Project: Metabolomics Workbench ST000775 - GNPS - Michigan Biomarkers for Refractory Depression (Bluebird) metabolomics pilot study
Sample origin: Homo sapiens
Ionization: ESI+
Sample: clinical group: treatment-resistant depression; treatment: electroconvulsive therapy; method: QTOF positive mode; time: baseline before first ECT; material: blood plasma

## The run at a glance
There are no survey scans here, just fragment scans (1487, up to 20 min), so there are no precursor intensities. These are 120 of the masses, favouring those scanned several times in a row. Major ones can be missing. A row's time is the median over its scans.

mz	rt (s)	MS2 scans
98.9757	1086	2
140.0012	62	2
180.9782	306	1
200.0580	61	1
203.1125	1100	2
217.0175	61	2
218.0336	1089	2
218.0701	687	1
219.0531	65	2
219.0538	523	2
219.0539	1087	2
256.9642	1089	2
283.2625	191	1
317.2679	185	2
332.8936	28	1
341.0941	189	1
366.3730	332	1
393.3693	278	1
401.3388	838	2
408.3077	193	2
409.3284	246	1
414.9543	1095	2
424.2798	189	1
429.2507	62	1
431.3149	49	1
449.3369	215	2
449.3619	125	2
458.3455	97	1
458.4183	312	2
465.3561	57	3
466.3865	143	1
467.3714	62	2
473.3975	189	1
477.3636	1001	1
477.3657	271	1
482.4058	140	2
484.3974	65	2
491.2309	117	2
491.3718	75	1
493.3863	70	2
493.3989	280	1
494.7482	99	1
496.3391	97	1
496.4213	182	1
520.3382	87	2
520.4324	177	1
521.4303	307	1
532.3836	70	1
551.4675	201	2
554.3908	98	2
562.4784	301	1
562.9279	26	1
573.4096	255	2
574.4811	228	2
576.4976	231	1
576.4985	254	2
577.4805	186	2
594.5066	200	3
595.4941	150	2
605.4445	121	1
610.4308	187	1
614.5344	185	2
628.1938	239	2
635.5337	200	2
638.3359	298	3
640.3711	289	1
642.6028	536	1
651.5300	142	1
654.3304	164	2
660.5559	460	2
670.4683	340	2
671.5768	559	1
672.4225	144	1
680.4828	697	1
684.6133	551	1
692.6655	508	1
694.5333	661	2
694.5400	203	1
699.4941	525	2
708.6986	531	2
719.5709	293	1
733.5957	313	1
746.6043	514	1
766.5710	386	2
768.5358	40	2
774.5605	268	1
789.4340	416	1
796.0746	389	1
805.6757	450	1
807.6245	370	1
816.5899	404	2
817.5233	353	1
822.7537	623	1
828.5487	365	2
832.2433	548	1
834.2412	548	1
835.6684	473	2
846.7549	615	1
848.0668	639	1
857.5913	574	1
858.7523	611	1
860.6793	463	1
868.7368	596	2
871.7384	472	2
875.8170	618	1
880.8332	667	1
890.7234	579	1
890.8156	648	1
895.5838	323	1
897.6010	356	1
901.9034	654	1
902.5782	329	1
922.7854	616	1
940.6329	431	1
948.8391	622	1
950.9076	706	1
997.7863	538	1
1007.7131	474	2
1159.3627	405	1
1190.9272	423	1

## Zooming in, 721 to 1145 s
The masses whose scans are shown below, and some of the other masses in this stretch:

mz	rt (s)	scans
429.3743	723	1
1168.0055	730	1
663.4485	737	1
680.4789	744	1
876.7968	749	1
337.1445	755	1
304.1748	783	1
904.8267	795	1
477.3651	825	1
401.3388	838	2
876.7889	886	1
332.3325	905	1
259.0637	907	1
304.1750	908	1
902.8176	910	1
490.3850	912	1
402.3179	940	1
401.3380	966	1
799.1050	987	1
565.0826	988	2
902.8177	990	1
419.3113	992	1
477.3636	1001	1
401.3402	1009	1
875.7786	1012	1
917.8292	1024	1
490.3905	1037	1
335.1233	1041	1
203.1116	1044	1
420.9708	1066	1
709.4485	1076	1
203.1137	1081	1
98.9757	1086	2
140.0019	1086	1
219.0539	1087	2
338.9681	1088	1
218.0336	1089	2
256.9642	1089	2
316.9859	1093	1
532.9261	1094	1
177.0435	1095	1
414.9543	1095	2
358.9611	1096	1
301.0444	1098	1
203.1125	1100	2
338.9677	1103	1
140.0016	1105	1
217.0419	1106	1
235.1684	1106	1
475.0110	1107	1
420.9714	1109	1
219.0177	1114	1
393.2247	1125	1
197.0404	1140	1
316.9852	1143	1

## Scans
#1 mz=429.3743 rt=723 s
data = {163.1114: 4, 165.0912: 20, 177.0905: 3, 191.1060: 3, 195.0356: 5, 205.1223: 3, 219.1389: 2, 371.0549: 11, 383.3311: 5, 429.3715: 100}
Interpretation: Likely formula C29H48O2 ([M+H]+, ion C29H49O2+).
Fragment ions: 163.1114 C11H15O+; 165.0912 C10H13O2+; 177.0905 C11H13O2+; 191.1060 C12H15O2+; 205.1223 C13H17O2+; 219.1389 C14H19O2+; 383.3311 C27H43O+ (C2H6O lost); 429.3715 C29H49O2+ (precursor)
Ranked candidates for C29H48O2 [M+H]+: 25% Cc1c(C)c2c(c(C)c1O)CCC(C)(C=CCC(C)CCCC(C)CCCC(C)C)O2; 3% C=C(C)C(CCC(C)CCCC(C)C)CCC1(C)CCc2c(C)c(O)c(C)c(C)c2O1; 72% something else

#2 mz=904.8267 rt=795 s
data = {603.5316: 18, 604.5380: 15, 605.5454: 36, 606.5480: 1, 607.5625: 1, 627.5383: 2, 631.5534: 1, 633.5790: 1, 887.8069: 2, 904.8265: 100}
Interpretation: triacylglycerol; TG 54:2; C57H106O6; [M+NH4]+. Sum composition; the individual chains are not resolved.
Fragment ions: 887.8069 C57H107O6+ (NH3 lost); 904.8265 C57H110NO6+ (precursor)

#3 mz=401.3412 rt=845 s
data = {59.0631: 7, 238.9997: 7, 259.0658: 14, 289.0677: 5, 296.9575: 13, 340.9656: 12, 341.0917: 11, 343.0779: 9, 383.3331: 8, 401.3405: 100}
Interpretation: Best ion formula, uncertain: C27H45O2+. A better scan would help confirm this.

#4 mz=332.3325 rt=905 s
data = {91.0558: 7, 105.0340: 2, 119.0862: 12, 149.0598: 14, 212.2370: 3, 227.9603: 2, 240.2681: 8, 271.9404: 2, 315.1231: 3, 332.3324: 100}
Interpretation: Composition C23H42N+; not identified further.

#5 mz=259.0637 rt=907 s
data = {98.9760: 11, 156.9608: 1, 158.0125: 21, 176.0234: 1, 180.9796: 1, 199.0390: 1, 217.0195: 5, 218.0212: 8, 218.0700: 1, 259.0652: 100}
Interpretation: Probably not a sample metabolite as such: iron adduct ion, FeC13H17NO+.

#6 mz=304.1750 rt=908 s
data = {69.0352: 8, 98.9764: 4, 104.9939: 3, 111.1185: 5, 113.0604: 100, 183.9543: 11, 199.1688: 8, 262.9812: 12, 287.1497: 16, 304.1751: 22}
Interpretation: Best ion formula, uncertain: C14H26NO6+. The call may need more than this one scan.
Fragment ions: 113.0604 C6H9O2+; 199.1688 C12H23O2+; 287.1497 C14H23O6+ (NH3 lost); 304.1751 C14H26NO6+ (precursor)

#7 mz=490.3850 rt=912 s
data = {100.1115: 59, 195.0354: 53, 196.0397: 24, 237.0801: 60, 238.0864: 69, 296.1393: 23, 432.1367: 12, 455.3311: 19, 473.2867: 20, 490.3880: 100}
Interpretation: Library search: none. Formula: undetermined. Small ions: 100.1115 C6H14N+.

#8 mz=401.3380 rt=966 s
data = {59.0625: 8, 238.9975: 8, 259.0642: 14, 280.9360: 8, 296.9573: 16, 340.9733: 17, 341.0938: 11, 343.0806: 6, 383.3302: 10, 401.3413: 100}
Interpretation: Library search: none. Formula: undetermined. Neutral losses: H2O to 383.3302.

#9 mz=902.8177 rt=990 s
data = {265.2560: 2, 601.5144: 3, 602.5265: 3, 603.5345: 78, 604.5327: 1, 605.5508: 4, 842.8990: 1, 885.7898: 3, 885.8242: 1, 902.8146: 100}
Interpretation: Level 3: TG 54:3 | C57H104O6 | [M+NH4]+.
Fragment ions: 603.5345 C39H71O4+; 605.5508 C39H73O4+; 902.8146 C57H108NO6+ (precursor)

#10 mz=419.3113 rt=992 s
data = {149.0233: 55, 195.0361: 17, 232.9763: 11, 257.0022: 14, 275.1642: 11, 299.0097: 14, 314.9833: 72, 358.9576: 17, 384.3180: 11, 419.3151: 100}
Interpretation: Composition C26H43O4+; not identified further.

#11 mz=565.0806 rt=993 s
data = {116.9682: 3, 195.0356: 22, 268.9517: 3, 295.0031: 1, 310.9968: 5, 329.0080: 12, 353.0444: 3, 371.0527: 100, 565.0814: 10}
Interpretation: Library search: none. Formula candidates: C27H22N2O8PS+ 0.09.

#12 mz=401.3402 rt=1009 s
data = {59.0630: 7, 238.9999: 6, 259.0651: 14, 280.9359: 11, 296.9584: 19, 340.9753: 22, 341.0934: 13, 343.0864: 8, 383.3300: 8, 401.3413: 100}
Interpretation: Best ion formula, uncertain: C27H45O2+. The call may need more than this one scan.

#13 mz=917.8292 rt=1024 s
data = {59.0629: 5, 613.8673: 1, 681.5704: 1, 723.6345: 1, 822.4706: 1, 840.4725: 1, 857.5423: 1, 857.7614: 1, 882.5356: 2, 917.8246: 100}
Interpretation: Best ion formula, uncertain: C57H109N2O6+. This ion alone may not settle the call.

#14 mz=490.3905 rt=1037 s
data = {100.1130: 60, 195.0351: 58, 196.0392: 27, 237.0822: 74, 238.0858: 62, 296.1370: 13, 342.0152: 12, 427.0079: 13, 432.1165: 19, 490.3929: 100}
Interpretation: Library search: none. Formula candidates: C27H56NO4S+ 0.09. Small ions: 100.1130 C6H14N+.

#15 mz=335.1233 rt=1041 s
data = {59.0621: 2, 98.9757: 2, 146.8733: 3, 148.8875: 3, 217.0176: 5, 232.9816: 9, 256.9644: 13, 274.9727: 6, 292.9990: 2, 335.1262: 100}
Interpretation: Best ion formula, uncertain: C19H20NaO4+. This ion alone may not settle the call.

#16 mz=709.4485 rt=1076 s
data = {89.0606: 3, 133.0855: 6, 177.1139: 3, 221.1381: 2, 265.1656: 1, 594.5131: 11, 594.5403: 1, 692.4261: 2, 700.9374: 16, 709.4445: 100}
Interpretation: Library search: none. Formula: undetermined. Neutral losses: NH3 to 692.4261. Small ions: 89.0606 C4H9O2+.

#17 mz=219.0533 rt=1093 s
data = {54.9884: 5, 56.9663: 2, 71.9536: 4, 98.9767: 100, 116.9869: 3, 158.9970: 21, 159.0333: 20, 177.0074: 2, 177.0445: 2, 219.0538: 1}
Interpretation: Reads as metal adduct ion.

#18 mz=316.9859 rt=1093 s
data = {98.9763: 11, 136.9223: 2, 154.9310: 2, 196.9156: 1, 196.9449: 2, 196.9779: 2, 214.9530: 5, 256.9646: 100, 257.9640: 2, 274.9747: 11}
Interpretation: Reads as inorganic or metal-containing ion.

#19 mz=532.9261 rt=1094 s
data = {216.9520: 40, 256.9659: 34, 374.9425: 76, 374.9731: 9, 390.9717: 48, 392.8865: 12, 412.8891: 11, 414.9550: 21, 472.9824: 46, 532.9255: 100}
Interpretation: Reads as inorganic or metal-containing ion.

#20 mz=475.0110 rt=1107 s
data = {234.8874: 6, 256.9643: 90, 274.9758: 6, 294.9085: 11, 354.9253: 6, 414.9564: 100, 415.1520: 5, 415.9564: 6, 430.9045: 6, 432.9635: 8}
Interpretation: Reads as inorganic or metal-containing ion.

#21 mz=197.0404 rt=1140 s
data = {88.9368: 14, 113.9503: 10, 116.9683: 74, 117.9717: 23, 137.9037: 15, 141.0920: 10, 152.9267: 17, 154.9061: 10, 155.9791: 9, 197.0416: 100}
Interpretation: Reads as inorganic or metal-containing ion.

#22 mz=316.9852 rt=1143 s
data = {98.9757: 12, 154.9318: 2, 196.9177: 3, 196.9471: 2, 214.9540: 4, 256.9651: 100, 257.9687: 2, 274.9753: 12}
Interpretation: Reads as inorganic or metal-containing ion.

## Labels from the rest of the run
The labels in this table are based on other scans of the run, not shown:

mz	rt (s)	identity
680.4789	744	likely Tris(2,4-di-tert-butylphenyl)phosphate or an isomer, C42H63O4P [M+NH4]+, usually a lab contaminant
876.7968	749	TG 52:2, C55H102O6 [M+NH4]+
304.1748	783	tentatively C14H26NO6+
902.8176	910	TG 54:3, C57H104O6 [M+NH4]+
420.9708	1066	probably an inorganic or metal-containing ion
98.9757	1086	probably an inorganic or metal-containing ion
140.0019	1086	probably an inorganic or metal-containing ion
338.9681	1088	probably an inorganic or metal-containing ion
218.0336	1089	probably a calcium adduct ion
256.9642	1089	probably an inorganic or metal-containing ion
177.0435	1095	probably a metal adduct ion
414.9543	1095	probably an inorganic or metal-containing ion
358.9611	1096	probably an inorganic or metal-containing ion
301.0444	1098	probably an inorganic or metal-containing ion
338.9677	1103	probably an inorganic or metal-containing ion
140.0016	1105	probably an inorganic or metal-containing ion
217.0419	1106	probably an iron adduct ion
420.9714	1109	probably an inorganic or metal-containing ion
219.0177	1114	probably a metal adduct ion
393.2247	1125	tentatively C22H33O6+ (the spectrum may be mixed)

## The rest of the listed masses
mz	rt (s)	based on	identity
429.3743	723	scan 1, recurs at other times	probably C29H48O2 [M+H]+ (perhaps background, or a peak's tail)
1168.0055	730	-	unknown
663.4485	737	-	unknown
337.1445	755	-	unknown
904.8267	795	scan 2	TG 54:2, C57H106O6 [M+NH4]+
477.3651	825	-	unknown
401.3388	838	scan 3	tentatively C27H45O2+
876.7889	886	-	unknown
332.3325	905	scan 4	probably C23H42N+
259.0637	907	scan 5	probably an iron adduct ion
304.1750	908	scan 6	tentatively C14H26NO6+
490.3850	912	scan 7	unknown
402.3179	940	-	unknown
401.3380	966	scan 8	unknown
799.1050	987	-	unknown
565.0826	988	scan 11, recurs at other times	unknown (perhaps background, or a peak's tail)
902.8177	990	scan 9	TG 54:3, C57H104O6 [M+NH4]+
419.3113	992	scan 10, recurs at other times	probably C26H43O4+ (perhaps background, or a peak's tail)
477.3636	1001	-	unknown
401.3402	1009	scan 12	tentatively C27H45O2+
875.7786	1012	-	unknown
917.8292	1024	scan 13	tentatively C57H109N2O6+
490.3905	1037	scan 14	unknown
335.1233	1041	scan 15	tentatively C19H20NaO4+
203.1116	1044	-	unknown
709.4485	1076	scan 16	unknown
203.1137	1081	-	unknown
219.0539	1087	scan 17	probably a metal adduct ion
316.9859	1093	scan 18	probably an inorganic or metal-containing ion
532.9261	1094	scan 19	probably an inorganic or metal-containing ion
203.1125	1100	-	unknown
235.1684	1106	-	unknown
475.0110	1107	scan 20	probably an inorganic or metal-containing ion
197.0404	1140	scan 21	probably an inorganic or metal-containing ion
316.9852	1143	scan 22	probably an inorganic or metal-containing ion